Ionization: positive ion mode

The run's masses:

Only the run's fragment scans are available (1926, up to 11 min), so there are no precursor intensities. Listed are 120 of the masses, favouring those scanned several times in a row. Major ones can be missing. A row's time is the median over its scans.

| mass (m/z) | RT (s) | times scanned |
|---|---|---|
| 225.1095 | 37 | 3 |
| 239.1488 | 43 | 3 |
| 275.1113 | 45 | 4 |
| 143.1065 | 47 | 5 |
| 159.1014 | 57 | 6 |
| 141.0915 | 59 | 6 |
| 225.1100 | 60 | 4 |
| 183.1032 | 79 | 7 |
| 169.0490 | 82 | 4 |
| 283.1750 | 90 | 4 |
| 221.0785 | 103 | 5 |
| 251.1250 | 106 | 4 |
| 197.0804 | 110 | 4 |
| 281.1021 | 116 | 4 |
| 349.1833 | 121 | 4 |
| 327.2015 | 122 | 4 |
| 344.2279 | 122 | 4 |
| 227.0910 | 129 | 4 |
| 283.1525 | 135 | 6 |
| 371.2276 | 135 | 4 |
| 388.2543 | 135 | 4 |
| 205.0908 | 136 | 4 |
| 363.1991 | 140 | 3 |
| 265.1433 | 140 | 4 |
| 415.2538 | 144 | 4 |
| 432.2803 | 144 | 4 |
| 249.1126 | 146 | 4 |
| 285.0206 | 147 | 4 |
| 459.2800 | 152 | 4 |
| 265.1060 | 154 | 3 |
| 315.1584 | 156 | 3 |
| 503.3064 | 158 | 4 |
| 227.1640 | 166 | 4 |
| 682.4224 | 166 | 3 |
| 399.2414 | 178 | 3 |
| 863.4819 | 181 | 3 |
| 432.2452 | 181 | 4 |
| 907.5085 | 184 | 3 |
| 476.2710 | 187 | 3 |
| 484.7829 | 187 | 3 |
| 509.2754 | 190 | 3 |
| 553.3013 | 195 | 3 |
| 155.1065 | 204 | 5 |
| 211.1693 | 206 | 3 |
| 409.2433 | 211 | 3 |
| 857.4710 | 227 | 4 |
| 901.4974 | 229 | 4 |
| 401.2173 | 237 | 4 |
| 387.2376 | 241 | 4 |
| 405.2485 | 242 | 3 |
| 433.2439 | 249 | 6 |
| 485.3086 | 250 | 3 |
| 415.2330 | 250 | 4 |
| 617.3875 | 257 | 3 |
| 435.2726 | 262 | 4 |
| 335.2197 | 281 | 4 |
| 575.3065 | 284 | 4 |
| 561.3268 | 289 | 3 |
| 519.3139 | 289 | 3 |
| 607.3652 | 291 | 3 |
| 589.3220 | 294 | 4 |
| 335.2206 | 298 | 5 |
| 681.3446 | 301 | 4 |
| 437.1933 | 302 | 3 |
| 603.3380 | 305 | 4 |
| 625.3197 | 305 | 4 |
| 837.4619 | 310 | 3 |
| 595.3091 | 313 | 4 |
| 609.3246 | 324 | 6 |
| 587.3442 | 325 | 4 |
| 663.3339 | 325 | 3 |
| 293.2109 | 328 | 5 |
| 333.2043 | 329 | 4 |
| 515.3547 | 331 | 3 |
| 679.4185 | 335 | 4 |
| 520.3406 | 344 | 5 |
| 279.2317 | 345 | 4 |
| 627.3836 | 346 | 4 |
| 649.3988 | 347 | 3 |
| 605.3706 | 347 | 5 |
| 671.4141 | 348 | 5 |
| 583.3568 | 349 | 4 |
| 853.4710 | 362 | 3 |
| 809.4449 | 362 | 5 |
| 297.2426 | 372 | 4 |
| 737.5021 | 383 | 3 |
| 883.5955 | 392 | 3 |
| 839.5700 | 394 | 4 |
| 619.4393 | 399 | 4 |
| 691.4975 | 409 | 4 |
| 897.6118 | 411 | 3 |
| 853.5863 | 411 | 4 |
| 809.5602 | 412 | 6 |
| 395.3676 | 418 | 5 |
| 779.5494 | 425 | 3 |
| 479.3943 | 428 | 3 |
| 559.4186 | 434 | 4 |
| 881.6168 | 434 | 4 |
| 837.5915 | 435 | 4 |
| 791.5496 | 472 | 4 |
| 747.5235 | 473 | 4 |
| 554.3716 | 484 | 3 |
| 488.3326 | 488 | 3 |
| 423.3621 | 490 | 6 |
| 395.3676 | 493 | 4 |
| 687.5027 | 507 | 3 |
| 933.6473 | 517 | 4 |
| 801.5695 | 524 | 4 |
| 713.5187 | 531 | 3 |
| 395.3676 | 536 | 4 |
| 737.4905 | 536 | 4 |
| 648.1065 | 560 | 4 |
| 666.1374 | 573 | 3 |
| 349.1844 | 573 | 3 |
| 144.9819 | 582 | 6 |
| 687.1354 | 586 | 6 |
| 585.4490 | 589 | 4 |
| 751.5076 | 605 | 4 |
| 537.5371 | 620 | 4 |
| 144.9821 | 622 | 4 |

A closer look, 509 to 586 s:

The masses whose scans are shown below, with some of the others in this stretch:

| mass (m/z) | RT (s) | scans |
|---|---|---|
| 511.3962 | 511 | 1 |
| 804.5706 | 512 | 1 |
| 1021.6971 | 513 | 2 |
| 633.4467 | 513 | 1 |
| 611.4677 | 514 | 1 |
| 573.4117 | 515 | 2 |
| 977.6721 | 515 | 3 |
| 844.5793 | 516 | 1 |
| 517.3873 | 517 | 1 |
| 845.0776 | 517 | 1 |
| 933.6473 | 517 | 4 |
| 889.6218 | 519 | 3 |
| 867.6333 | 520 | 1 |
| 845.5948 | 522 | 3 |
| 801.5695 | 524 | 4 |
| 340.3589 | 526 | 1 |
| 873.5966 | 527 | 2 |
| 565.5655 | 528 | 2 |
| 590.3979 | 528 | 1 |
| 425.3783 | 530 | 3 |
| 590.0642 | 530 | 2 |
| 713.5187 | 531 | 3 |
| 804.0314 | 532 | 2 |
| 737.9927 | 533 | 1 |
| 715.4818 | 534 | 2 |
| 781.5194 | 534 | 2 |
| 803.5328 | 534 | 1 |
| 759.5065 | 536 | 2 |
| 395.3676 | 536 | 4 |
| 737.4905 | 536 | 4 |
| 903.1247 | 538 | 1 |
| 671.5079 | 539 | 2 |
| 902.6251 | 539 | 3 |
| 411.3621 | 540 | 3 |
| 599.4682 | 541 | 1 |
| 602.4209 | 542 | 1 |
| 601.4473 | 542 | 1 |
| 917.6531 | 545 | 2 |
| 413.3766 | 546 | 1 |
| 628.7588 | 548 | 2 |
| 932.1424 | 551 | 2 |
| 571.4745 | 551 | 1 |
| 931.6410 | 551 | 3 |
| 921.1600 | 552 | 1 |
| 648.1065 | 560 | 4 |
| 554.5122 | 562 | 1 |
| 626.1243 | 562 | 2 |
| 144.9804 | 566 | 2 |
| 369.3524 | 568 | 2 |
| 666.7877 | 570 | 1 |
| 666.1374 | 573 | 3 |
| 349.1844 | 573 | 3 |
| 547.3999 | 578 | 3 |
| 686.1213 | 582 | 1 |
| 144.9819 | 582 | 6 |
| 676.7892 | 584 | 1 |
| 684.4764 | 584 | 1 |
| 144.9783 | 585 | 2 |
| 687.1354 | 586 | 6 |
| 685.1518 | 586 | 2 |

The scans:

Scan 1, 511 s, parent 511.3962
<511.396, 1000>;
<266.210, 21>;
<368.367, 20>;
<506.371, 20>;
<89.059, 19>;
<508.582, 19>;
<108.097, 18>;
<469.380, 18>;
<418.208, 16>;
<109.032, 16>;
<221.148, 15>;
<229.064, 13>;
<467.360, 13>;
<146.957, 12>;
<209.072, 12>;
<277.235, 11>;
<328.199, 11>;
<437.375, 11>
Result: Ion formula C28H56NaO6+; adduct and structure open. This ion alone may not settle the call.

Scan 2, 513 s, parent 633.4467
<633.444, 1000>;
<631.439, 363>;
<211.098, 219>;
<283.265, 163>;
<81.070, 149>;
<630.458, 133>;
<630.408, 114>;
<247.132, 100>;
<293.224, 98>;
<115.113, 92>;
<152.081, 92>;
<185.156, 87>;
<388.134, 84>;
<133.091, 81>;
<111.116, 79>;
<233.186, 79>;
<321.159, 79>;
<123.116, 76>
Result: Fragments with one fitting formula: 152.081 C7H10N3O+, 123.116 C9H15+, 111.116 C8H15+, 81.070 C6H9+. Formula: undetermined. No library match.

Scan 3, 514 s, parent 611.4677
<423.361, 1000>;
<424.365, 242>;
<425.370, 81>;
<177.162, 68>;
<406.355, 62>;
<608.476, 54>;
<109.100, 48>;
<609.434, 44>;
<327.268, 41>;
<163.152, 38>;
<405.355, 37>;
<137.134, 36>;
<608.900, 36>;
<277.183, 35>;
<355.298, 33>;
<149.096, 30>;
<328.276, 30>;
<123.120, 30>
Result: Ion formula probably C39H63O5+. Estimated probability 0.82.
Annotated peaks: 423.361 C30H47O+ | 327.268 C23H35O+ | 109.100 C8H13+

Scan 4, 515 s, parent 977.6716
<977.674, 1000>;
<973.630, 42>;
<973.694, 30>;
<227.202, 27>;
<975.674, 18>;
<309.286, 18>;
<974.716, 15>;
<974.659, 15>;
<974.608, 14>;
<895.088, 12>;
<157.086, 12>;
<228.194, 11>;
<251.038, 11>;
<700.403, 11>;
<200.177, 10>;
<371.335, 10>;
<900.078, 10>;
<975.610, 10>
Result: Fragments with one fitting formula: 157.086 C8H13O3+. Formula: undetermined. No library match.

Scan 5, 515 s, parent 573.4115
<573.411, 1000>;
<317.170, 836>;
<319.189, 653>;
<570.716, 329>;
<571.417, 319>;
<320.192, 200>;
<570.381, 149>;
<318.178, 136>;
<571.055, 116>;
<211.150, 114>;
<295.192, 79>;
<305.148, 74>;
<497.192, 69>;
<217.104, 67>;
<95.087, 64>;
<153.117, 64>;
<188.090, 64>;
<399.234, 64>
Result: Ion formula probably C33H58NaO6+. This scan alone may not settle the call.

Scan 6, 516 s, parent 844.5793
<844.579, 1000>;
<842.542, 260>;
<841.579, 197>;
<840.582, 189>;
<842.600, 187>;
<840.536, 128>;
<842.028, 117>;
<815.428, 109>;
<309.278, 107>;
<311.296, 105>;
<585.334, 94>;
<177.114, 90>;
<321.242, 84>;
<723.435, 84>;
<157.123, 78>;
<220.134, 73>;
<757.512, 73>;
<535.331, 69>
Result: Ion formula probably C47H84NNaO8P+. This ion alone may not settle the call.

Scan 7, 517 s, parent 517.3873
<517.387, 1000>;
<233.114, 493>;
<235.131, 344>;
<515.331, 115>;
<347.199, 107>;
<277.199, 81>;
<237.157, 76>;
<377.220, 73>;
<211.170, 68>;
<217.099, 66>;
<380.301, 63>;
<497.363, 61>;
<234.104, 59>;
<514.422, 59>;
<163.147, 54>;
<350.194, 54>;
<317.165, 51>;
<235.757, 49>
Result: Ion formula probably C32H53O5+. This scan alone may not settle the call.

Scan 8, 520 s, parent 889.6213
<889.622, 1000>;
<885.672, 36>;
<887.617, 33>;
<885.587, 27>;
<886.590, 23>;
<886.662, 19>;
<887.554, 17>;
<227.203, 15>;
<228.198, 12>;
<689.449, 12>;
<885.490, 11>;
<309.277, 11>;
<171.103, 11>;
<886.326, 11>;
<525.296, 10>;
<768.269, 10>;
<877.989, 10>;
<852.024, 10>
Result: Ion formula probably C46H90NaO14+. This scan alone may not settle the call.

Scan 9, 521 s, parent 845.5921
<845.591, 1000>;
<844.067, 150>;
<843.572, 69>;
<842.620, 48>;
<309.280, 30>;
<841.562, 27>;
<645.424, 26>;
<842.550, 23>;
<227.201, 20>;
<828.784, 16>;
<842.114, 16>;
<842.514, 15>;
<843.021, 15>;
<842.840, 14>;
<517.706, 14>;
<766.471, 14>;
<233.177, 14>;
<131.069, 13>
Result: Ion formula probably C44H86NaO13+. This scan alone may not settle the call.

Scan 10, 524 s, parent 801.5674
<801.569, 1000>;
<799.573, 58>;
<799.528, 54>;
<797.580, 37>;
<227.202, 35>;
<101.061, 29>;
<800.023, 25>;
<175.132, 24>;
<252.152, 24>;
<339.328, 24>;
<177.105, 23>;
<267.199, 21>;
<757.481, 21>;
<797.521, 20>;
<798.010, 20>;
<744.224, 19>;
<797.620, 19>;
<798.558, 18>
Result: Ion formula probably C42H82NaO12+. This scan alone may not settle the call.

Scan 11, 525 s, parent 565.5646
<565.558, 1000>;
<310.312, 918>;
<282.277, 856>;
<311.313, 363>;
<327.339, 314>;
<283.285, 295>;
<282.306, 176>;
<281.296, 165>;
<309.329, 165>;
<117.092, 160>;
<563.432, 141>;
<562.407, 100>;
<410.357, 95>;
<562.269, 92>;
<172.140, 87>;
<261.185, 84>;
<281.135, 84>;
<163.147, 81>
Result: Formula: undetermined. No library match.

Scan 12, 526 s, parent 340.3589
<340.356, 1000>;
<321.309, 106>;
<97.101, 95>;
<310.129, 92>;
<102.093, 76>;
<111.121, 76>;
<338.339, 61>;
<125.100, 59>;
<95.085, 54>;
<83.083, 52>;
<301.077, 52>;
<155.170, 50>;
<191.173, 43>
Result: Ion formula probably C22H46NO+. This scan alone may not settle the call.

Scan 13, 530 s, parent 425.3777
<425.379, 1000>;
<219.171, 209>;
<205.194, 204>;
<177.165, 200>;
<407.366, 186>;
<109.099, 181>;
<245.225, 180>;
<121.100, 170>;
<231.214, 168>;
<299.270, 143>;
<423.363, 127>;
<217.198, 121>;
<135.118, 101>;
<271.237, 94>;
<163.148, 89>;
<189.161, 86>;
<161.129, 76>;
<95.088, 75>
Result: Ion formula C30H49O+; adduct and structure open.

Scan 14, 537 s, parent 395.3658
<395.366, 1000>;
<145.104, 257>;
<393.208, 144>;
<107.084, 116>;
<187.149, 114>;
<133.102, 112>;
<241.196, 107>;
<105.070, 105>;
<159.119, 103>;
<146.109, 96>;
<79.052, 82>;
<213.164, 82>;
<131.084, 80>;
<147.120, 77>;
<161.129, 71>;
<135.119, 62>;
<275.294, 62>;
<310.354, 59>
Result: Ion formula probably C29H47+. This scan alone may not settle the call.

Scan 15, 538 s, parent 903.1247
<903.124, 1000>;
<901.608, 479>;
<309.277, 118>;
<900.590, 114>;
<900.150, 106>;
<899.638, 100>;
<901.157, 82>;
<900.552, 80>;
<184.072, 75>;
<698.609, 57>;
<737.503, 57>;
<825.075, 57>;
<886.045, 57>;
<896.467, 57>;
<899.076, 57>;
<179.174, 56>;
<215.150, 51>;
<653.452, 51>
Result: Precursor loses C6H6 to 825.075. Formula: undetermined. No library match.

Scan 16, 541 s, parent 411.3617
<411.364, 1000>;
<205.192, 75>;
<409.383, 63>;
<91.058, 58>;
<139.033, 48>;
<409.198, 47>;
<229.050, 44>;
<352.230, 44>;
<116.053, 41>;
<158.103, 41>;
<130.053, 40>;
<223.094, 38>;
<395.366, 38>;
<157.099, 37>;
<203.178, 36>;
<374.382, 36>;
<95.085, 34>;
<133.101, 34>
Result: Ion formula C29H47O+; adduct and structure open. This scan alone may not settle the call.

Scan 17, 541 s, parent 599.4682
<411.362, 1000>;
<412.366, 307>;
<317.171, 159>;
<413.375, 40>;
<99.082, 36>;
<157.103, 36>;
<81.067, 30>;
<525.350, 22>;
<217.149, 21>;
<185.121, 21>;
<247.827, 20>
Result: Ion formula C38H63O5+; adduct and structure open. This scan alone may not settle the call. Estimated probability 0.92.
Annotated peaks: 411.362 C29H47O+

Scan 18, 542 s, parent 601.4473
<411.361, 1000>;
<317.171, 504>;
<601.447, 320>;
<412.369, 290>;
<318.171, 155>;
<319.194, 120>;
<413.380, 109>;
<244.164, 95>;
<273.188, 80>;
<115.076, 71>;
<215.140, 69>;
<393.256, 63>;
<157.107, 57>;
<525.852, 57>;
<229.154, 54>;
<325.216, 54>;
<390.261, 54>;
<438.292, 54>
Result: Ion formula probably C37H61O6+. This scan alone may not settle the call. Estimated probability 0.79.
Annotated peaks: 601.447 C37H61O6+ precursor | 412.369 C29H48O+• | 411.361 C29H47O+ | 325.216 C22H29O2+ | 115.076 C6H11O2+

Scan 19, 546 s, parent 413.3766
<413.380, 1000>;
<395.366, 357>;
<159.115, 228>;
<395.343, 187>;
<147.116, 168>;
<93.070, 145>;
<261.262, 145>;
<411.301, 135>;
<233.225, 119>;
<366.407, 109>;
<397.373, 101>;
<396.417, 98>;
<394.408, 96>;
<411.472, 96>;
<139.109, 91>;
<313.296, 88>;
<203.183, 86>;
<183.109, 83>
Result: Ion formula probably C29H49O+.

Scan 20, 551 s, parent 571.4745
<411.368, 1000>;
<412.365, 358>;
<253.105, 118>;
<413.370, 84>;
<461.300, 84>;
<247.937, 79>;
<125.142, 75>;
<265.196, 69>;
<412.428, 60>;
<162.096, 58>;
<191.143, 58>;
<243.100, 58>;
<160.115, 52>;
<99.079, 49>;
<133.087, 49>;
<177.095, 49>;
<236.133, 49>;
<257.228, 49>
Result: Ion formula probably C37H63O4+. This scan alone may not settle the call. Much of the strong signal is not assigned to this ion.

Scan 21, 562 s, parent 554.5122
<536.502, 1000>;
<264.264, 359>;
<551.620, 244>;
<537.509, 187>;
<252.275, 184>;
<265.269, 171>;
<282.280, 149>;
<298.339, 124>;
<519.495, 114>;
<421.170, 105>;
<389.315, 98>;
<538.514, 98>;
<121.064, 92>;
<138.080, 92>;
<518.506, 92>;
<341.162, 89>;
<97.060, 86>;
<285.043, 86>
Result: Likely the lipid Cer 34:1;O3 (C34H67NO4, [M+H]+).

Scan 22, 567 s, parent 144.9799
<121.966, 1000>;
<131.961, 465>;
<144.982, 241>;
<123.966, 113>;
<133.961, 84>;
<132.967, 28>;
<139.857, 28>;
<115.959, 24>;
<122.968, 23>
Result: Reads as inorganic or metal-containing ion. Estimated probability 0.80.

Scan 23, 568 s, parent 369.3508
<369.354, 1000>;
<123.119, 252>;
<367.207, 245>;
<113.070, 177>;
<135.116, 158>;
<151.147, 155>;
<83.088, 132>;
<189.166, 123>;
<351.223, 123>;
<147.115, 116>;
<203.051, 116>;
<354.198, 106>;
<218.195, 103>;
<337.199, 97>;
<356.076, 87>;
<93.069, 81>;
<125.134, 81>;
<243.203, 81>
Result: Fragments with one fitting formula: 151.147 C11H19+, 93.069 C7H9+. Formula: undetermined. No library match.

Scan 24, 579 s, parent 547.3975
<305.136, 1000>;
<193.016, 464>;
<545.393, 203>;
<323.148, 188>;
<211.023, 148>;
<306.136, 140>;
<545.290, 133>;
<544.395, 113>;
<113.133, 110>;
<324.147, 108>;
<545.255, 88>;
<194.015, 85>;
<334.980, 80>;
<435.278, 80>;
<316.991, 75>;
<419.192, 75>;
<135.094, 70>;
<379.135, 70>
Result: Ion formula probably C33H55O6+.

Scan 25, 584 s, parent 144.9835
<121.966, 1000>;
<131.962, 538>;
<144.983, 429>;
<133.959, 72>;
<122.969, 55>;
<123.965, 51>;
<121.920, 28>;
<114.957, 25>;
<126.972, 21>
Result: Reads as inorganic or metal-containing ion. Estimated probability 0.80.

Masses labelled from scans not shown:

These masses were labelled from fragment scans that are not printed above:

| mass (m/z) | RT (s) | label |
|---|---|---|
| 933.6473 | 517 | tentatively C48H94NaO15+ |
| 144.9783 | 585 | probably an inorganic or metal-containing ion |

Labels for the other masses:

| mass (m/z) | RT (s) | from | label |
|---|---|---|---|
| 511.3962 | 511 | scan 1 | probably C28H56NaO6+ |
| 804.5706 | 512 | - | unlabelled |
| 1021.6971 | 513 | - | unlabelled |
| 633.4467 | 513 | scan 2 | unlabelled |
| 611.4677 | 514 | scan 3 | tentatively C39H63O5+ |
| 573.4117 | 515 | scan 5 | tentatively C33H58NaO6+ |
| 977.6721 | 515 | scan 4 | unlabelled |
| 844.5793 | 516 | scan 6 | tentatively C47H84NNaO8P+ |
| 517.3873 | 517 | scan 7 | tentatively C32H53O5+ |
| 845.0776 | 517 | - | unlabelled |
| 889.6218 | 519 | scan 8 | tentatively C46H90NaO14+ |
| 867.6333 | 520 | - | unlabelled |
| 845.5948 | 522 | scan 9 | tentatively C44H86NaO13+ |
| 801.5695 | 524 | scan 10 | tentatively C42H82NaO12+ |
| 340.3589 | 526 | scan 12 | tentatively C22H46NO+ |
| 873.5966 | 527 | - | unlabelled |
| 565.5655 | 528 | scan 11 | unlabelled |
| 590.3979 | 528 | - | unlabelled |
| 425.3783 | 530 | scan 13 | probably C30H49O+ |
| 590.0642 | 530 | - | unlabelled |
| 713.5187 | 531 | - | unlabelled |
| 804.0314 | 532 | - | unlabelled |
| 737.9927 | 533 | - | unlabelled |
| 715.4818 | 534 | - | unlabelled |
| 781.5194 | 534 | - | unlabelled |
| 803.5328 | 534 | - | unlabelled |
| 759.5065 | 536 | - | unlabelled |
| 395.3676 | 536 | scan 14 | tentatively C29H47+ |
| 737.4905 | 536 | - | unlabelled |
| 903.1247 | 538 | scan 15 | unlabelled |
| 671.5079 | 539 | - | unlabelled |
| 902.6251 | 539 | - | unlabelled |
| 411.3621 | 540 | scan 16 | probably C29H47O+ |
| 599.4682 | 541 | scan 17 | probably C38H63O5+ |
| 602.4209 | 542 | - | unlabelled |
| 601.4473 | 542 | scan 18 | tentatively C37H61O6+ |
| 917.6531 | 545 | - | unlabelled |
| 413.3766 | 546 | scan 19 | tentatively C29H49O+ |
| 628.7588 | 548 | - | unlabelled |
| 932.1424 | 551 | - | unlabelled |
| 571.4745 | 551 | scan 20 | tentatively C37H63O4+ (the spectrum may be mixed) |
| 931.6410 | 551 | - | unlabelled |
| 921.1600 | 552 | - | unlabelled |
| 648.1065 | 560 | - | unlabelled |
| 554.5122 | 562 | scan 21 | likely Cer 34:1;O3, C34H67NO4 [M+H]+ |
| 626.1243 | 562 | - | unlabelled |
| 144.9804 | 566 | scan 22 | probably an inorganic or metal-containing ion |
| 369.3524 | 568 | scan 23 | unlabelled |
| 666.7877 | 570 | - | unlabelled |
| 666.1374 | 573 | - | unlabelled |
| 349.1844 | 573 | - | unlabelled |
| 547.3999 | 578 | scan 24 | tentatively C33H55O6+ |
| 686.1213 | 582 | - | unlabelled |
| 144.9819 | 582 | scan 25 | probably an inorganic or metal-containing ion |
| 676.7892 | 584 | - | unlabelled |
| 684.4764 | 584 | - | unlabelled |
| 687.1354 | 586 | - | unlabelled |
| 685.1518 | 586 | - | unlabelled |